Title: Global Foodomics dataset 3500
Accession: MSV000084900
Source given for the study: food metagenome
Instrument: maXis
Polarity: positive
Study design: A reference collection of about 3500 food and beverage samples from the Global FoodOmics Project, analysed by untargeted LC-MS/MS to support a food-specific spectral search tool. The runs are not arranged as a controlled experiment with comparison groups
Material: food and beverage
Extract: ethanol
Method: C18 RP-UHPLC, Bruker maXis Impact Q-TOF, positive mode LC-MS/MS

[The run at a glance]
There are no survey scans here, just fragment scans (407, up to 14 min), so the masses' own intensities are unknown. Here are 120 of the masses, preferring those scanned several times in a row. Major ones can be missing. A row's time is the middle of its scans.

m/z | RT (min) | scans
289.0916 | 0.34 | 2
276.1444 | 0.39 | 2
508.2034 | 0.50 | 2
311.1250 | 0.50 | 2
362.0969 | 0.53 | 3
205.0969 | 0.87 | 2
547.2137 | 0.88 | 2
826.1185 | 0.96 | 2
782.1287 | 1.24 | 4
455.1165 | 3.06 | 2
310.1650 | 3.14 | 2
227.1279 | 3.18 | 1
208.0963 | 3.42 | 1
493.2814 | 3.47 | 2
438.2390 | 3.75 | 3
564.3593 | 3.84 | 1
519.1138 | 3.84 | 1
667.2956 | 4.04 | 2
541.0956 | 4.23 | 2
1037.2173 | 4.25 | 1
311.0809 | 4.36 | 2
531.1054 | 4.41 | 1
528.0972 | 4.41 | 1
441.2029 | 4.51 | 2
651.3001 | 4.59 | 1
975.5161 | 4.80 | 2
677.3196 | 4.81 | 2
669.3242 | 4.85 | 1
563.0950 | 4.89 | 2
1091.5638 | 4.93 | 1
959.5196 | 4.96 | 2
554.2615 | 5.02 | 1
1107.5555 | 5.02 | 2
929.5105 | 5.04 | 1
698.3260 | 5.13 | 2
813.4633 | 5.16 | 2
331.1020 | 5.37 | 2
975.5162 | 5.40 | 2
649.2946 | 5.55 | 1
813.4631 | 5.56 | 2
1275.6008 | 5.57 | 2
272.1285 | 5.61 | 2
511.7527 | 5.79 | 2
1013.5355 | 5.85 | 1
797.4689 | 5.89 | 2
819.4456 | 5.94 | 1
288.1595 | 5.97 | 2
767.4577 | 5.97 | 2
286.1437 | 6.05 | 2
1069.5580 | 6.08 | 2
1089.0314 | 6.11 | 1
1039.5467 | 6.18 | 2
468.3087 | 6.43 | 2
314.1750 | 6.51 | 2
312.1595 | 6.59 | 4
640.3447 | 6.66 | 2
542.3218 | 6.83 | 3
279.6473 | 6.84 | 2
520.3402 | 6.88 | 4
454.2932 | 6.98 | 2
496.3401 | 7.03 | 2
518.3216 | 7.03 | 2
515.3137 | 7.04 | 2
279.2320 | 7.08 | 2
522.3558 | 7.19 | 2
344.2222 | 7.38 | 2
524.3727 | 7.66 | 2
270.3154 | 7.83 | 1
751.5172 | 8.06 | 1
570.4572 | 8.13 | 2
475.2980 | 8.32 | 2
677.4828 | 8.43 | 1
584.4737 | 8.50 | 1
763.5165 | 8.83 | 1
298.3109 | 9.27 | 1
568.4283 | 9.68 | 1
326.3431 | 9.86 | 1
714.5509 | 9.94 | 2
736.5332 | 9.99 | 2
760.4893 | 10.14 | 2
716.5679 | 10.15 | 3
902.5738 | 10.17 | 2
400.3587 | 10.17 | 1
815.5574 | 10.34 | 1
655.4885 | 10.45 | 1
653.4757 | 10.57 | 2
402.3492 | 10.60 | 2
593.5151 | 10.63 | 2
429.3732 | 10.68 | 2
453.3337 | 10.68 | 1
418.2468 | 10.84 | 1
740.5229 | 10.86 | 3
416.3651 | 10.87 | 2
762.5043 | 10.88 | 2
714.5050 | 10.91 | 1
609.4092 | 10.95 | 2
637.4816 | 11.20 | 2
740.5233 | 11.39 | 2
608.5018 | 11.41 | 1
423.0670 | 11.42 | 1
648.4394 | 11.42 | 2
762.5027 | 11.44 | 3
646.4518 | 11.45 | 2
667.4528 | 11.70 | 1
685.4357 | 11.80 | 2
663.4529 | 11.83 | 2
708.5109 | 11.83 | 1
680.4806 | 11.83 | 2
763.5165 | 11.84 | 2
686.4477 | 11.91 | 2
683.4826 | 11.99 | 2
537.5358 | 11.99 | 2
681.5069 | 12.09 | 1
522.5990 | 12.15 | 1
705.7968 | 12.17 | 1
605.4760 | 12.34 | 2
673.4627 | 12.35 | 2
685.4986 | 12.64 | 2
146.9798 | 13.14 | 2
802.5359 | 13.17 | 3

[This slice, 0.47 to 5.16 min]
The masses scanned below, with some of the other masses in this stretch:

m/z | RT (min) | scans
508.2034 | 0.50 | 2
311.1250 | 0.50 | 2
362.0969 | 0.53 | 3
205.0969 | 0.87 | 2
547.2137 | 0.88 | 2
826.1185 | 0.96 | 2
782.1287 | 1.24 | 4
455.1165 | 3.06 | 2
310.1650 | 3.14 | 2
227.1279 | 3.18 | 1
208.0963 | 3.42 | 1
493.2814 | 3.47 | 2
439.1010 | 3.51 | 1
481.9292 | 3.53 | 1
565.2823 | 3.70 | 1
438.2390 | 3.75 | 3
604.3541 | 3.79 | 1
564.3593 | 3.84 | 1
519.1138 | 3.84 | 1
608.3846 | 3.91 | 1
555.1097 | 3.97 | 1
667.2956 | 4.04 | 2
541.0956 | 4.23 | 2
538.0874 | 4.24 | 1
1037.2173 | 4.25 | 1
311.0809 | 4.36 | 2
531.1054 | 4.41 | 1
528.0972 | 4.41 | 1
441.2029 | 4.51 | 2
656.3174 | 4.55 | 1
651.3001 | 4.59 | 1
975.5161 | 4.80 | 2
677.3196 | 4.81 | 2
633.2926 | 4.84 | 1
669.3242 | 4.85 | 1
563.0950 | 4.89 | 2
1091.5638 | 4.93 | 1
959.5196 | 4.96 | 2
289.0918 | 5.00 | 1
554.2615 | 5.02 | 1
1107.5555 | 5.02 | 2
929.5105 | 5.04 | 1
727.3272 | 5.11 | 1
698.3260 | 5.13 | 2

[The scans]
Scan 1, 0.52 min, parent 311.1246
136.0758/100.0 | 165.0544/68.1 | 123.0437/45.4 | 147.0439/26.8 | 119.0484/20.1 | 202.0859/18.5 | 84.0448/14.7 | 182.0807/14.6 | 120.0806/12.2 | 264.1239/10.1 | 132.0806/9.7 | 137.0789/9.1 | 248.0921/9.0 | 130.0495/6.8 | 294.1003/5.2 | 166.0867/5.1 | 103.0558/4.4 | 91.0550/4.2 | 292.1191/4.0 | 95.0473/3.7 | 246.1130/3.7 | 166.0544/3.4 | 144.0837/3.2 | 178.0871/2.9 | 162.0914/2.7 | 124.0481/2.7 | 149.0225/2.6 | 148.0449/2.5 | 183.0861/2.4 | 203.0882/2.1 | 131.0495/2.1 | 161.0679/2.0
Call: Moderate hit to Glutamyltyrosine, NC(CCC(O)=NC(Cc1ccc(O)cc1)C(=O)O)C(=O)O; C14H18N2O6 as [M+H]+. The formula is firmer than the structure.
Peak assignments: 84.0448 C4H6NO+ | 91.0550 C7H7+ | 119.0484 C8H7O+ | 123.0437 C7H7O2+ | 130.0495 C5H8NO3+ | 136.0758 C8H10NO+ | 147.0439 C9H7O2+ | 165.0544 C9H9O3+ | 182.0807 C9H12NO3+ | 202.0859 C12H12NO2+ | 248.0921 C13H14NO4+

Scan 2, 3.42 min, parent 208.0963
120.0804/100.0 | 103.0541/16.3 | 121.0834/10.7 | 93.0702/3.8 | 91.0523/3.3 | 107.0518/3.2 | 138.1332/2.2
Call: Level 2: N-acetylphenylalanine | C11H13NO3 | [M+H]+ | CC(=O)NC(Cc1ccccc1)C(=O)O. (Organic acids and derivatives / Carboxylic acids and derivatives).
Peak assignments: 93.0702 C7H9+ | 103.0541 C8H7+ | 120.0804 C8H10N+ phenylalanine immonium

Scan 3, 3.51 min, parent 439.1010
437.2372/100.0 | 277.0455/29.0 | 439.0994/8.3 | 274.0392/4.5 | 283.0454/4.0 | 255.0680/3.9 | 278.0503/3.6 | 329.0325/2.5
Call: Ion formula C21H20NaO9+; adduct and structure open. Some main peaks are unassigned, so the spectrum may be mixed.

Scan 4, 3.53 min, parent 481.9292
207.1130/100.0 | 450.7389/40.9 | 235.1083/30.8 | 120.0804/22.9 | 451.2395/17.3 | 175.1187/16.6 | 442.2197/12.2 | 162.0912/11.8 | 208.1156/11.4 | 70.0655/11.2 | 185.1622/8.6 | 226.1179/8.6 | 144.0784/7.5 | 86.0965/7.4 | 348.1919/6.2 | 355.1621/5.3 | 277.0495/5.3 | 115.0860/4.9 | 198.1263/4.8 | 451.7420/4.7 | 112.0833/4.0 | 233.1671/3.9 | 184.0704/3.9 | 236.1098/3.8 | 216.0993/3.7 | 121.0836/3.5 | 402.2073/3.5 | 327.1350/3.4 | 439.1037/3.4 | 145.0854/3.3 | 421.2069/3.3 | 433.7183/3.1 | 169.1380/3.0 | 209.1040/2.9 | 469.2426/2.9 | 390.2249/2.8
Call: By mass alone: 120.0804 C8H10N+, 86.0965 C5H12N+, 70.0655 C4H8N+. Possible markers: 120.0804 (phenylalanine immonium).

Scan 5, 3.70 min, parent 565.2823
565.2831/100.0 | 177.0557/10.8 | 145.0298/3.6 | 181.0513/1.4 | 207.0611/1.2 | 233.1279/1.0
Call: Ion formula C24H46NaO13+; adduct and structure open. Another ion of the same compound would help confirm this.

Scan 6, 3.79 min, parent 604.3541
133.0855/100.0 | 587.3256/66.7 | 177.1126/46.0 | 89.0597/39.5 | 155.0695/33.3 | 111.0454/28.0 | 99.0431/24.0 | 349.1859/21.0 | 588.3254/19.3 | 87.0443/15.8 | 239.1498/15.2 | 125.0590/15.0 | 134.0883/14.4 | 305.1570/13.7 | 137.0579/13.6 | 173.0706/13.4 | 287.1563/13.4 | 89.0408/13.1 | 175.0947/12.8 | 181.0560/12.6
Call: Likely formula C26H50O14 ([M+NH4]+, ion C26H54NO14+). A better scan would help confirm this. (p = 0.90).
Peak assignments: 87.0443 C4H7O2+ | 89.0597 C4H9O2+ | 99.0431 C5H7O2+ | 125.0590 C7H9O2+ | 133.0855 C6H13O3+ | 155.0695 C8H11O3+ | 177.1126 C8H17O4+ | 587.3256 C26H51O14+

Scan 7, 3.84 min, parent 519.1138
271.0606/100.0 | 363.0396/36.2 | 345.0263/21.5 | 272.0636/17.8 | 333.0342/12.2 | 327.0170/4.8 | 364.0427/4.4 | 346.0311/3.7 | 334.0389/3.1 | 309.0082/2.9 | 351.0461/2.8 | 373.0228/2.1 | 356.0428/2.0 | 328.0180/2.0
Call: Likely formula C24H22O13 ([M+H]+, ion C24H23O13+). A better scan would help confirm this. (p = 0.92).
Peak assignments: 271.0606 C15H11O5+

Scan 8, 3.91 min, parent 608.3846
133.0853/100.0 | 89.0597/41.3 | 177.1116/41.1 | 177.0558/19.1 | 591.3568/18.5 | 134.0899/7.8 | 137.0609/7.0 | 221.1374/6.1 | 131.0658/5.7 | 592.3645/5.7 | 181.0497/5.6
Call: [M+NH4]+ of C26H54O14. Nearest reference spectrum HO-PEG13-OH, C(COCCOCCO)OCCOCCOCCOCCOCCOCCOCCOCCOCCOCCO; the fit is partial, so an isomer is as likely.
Peak assignments: 89.0597 C4H9O2+ | 133.0853 C6H13O3+ | 177.1116 C8H17O4+ | 221.1374 C10H21O5+

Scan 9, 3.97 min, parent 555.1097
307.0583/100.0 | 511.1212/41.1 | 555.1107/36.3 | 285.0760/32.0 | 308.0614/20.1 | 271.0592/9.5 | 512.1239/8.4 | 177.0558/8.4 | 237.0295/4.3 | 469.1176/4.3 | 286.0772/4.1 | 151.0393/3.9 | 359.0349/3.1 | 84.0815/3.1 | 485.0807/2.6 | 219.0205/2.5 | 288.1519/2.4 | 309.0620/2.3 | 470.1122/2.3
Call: [M+Na]+ of C25H24O13; probably Biochanin A 7-(6-malonylglucoside), COc1ccc(-c2coc3cc(OC4OC(COC(=O)CC(=O)O)C(O)C(O)C4O)cc(O)c3c2=O)cc1 or a near isomer. (p = 0.78).
Peak assignments: 271.0592 C15H11O5+ | 285.0760 C16H13O5+ | 307.0583 C16H12NaO5+ | 511.1212 C24H24NaO11+ | 555.1107 C25H24NaO13+ precursor
Candidates for C25H24O13 [M+Na]+, with the chance of each: 0.06 Biochanin A 7-(6-malonylglucoside), COc1ccc(-c2coc3cc(OC4OC(COC(=O)CC(=O)O)C(O)C(O)C4O)cc(O)c3c2=O)cc1 | 0.06 COc1ccc(-c2cc(=O)c3c(O)cc(OC4OC(COC(=O)CC(=O)O)C(O)C(O)C4O)cc3o2)cc1 | 0.88 other

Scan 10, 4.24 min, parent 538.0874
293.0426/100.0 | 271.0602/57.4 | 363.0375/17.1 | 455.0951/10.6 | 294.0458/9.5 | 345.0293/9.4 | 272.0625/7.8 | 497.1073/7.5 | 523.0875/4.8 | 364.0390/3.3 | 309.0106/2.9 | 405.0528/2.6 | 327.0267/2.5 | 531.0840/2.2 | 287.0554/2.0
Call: Formula candidates: C24H22NNaO10P+ 0.38; C19H26NO13P2+ 0.34.

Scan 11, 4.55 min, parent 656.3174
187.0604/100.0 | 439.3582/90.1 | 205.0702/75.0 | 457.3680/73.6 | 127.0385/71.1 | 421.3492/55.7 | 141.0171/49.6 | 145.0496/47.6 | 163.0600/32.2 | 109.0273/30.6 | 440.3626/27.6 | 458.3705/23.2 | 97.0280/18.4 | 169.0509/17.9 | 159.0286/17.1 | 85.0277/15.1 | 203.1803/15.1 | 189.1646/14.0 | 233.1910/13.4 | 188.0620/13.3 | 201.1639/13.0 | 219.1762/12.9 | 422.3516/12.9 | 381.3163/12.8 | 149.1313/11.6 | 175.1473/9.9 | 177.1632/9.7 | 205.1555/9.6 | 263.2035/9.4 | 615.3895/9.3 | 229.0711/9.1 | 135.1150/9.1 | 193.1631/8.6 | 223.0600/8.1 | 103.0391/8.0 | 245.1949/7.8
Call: By mass alone: 169.0509 C9H5N4+, 163.0600 C6H11O5+, 159.0286 C6H7O5+, 145.0496 C6H9O4+, 127.0385 C6H7O3+, 103.0391 C4H7O3+, 97.0280 C5H5O2+, 85.0277 C4H5O2+. Possible markers: 163.0600 (hexose oxonium).

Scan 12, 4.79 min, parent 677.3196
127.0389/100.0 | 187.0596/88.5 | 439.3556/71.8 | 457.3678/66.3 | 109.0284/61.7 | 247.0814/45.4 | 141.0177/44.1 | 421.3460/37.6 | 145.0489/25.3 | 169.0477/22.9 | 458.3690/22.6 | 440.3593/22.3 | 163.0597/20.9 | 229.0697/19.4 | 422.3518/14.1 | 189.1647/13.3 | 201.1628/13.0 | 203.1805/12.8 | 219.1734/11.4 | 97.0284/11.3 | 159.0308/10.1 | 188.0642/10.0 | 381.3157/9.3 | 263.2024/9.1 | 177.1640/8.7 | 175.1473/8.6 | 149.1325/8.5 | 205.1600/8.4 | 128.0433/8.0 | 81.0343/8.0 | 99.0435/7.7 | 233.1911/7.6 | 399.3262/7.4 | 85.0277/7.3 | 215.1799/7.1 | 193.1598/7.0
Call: By mass alone: 163.0597 C6H11O5+, 149.1325 C11H17+, 127.0389 C6H7O3+, 109.0284 C6H5O2+, 99.0435 C5H7O2+, 97.0284 C5H5O2+. Possible markers: 163.0597 (hexose oxonium).

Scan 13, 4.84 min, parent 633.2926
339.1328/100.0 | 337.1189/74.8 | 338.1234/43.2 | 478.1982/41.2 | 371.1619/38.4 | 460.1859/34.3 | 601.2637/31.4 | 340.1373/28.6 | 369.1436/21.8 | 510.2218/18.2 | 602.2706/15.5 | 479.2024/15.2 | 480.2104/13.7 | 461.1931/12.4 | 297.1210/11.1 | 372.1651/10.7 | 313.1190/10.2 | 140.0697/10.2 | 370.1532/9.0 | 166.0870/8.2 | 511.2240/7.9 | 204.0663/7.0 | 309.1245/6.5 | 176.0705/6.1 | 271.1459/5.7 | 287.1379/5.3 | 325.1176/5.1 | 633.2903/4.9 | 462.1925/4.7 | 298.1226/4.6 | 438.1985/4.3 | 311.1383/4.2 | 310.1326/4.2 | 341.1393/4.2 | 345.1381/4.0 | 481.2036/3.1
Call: [M+H]+ of C34H40N4O8; best candidate, uncertain: C=CC1=C(C)C(Cc2[nH]c(C3c4[nH]c(CC5NC(=O)C(C)=C5CCO)c(C)c4C(=O)C3C(=O)OC)c(CCC(=O)O)c2C)NC1=O. (p = 0.66).
Peak assignments: 140.0697 C7H10NO2+ | 176.0705 C10H10NO2+ | 287.1379 C16H19N2O3+ | 297.1210 C14H19NO6+• | 310.1326 C21H16N3+ | 311.1383 C18H19N2O3+ | 325.1176 C18H17N2O4+ | 337.1189 C19H17N2O4+ | 338.1234 C16H20NO7+ | 339.1328 C19H19N2O4+ | 345.1381 C25H17N2+ | 369.1436 C20H21N2O5+ | 370.1532 C23H20N3O2+ | 371.1619 C23H21N3O2+• | 460.1859 C26H26N3O5+ | 461.1931 C26H27N3O5+• | 510.2218 C27H32N3O7+ | 601.2637 C33H37N4O7+ | 602.2706 C33H38N4O7+• | 633.2903 C34H41N4O8+ precursor
Candidates for C34H40N4O8 [M+H]+, with the chance of each: 0.66 C=CC1=C(C)C(Cc2[nH]c(C3c4[nH]c(CC5NC(=O)C(C)=C5CCO)c(C)c4C(=O)C3C(=O)OC)c(CCC(=O)O)c2C)NC1=O | 0.34 other

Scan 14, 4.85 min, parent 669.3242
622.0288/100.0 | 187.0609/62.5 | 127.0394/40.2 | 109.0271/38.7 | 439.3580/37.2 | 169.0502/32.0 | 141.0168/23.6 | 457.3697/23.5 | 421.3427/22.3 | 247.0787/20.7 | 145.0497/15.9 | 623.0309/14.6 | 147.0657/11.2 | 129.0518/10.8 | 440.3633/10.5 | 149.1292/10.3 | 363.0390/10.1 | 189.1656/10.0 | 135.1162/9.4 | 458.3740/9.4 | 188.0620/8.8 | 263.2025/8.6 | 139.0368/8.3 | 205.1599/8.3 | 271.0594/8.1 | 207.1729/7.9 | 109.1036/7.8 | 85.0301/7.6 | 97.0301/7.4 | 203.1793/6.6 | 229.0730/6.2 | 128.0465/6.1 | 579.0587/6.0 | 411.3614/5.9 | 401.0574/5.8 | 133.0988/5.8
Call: By mass alone: 169.0502 C9H5N4+, 145.0497 C6H9O4+, 135.1162 C10H15+.

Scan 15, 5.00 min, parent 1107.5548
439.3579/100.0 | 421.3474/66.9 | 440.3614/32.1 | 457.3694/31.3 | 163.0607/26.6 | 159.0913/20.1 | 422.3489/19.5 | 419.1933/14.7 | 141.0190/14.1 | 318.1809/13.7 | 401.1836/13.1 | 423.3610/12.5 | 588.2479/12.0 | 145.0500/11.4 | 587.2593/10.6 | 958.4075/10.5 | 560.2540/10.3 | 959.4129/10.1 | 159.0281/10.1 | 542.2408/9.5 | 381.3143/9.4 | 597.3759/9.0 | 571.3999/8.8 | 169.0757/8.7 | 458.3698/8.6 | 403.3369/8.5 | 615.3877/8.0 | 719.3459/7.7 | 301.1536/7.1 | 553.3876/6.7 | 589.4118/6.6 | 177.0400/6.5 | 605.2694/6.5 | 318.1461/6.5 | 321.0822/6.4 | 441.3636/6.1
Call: Ion formula C53H87O24+; adduct and structure open. A better scan would help confirm this.

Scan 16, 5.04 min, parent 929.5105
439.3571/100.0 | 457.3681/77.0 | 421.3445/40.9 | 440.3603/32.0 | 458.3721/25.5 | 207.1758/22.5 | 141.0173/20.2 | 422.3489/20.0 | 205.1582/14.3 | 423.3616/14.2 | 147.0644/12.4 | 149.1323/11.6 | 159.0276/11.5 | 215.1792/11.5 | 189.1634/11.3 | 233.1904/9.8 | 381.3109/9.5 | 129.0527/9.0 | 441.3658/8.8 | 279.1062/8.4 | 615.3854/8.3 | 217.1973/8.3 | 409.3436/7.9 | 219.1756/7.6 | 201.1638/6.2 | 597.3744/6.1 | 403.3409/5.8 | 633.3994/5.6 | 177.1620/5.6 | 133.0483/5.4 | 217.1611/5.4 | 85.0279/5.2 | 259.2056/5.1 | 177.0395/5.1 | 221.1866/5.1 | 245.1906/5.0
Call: Likely formula C47H76O18 ([M+H]+, ion C47H77O18+). (p = 0.98). Likely class: Prenol lipids.
Peak assignments: 85.0279 C4H5O2+ | 141.0173 C6H5O4+ | 147.0644 C6H11O4+ | 149.1323 C11H17+ | 159.0276 C6H7O5+ | 177.0395 C6H9O6+ | 189.1634 C14H21+ | 201.1638 C15H21+ | 205.1582 C14H21O+ | 215.1792 C16H23+ | 233.1904 C16H25O+ | 245.1906 C17H25O+ | 259.2056 C18H27O+ | 279.1062 C11H19O8+ | 403.3409 C23H47O5+ | 421.3445 C30H45O+ | 423.3616 C30H47O+ | 439.3571 C30H47O2+ | 457.3681 C30H49O3+ | 633.3994 C36H57O9+
Candidates for C47H76O18 [M+H]+, with the chance of each: 0.28 CC1OC(OC2C(OC3C(OC4CCC5(C)C(CCC6(C)C5CC=C5C7CC(C)(CO)CC(O)C7(C)CCC56C)C4(C)CO)OC(C(=O)O)C(O)C3O)OCC(O)C2O)C(O)C(O)C1O | 0.03 CC1OC(OC2C(OC3C(OC4CCC5(C)C(CCC6(C)C5CC=C5C7CC(C)(C)C(O)C(O)C7(C)CCC56C)C4(C)CO)OC(C(=O)O)C(O)C3O)OCC(O)C2O)C(O)C(O)C1O | 0.69 other

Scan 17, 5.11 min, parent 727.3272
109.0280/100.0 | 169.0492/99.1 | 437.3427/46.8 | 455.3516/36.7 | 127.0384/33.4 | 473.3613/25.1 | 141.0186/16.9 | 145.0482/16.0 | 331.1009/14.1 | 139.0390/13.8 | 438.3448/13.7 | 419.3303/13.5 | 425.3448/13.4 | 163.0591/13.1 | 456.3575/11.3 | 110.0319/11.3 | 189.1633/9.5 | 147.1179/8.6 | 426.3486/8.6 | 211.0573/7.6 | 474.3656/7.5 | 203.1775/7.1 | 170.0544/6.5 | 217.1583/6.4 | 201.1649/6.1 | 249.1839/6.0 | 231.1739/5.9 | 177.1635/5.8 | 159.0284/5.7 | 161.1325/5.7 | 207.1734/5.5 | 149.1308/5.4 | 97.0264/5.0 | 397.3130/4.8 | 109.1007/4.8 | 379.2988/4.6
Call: By mass alone: 169.0492 C8H9O4+, 161.1325 C12H17+, 159.0284 C6H7O5+, 141.0186 C6H5O4+, 139.0390 C7H7O3+, 127.0384 C6H7O3+, 109.0280 C6H5O2+.

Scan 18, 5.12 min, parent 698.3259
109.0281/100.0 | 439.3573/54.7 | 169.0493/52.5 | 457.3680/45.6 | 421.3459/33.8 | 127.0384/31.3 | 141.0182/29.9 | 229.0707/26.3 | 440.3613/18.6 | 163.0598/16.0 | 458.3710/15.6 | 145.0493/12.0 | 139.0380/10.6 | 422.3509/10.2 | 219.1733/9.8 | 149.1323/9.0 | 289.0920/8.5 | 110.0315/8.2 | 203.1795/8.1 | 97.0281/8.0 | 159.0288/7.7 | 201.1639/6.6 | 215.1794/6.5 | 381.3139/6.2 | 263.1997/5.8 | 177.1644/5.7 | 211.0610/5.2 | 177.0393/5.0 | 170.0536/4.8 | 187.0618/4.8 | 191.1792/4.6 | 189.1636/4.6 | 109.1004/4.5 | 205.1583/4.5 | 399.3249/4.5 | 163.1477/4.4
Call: By mass alone: 169.0493 C8H9O4+, 163.0598 C6H11O5+, 159.0288 C6H7O5+, 149.1323 C11H17+, 145.0493 C6H9O4+, 141.0182 C6H5O4+, 127.0384 C6H7O3+, 109.0281 C6H5O2+, 97.0281 C5H5O2+. Possible markers: 163.0598 (hexose oxonium).

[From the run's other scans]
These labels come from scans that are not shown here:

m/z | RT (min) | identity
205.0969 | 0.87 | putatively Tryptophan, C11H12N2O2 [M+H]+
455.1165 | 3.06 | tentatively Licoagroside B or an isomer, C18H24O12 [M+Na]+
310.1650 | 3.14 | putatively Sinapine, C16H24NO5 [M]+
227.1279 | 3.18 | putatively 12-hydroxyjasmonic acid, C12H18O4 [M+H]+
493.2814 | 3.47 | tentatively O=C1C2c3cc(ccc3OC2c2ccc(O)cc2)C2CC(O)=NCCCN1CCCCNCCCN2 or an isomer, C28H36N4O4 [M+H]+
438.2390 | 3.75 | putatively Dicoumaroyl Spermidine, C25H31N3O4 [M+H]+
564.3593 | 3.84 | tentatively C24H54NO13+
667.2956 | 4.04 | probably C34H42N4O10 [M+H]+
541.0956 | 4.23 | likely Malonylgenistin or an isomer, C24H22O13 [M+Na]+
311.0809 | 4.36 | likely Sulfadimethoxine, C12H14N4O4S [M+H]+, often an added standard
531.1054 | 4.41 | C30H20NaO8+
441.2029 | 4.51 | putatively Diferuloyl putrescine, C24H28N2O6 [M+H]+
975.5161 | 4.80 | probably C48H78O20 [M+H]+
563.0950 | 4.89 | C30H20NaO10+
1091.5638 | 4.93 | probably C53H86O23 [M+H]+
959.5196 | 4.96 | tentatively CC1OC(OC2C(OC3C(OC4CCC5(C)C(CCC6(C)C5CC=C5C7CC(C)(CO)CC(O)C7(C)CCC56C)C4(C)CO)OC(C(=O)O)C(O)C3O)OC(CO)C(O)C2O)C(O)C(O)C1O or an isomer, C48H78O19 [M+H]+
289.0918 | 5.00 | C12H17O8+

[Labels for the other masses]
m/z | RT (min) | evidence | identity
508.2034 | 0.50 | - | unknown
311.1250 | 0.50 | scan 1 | tentatively Glutamyltyrosine or an isomer, C14H18N2O6 [M+H]+
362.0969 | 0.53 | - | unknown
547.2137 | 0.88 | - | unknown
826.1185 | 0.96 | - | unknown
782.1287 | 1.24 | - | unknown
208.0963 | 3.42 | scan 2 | putatively N-acetylphenylalanine, C11H13NO3 [M+H]+
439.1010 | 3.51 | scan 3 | probably C21H20NaO9+ (the spectrum may be mixed)
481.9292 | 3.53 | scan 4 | unknown
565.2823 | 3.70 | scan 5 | probably C24H46NaO13+
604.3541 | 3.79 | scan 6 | probably C26H50O14 [M+NH4]+
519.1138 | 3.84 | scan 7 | probably C24H22O13 [M+H]+
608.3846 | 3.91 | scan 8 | tentatively HO-PEG13-OH or an isomer, C26H54O14 [M+NH4]+, usually a lab contaminant
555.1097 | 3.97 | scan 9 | likely Biochanin A 7-(6-malonylglucoside) or an isomer, C25H24O13 [M+Na]+
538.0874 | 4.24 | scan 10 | unknown
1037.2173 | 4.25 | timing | probably [2M+H]+ of the molecule that gives 541.0956 (likely Malonylgenistin or an isomer)
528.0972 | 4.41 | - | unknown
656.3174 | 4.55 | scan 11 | unknown
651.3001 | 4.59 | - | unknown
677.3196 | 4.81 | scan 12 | unknown
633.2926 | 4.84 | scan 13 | tentatively C=CC1=C(C)C(Cc2[nH]c(C3c4[nH]c(CC5NC(=O)C(C)=C5CCO)c(C)c4C(=O)C3C(=O)OC)c(CCC(=O)O)c2C)NC1=O, C34H40N4O8 [M+H]+
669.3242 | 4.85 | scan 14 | unknown
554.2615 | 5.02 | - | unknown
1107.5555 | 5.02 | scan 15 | probably C53H87O24+
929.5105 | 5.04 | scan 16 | probably C47H76O18 [M+H]+
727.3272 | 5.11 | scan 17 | unknown
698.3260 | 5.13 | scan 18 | unknown

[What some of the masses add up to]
- At 4.23 min, 2 masses probably come from one molecule, likely Malonylgenistin or an isomer (C24H22O13): 541.0956 [M+Na]+ and 1037.2173 [2M+H]+.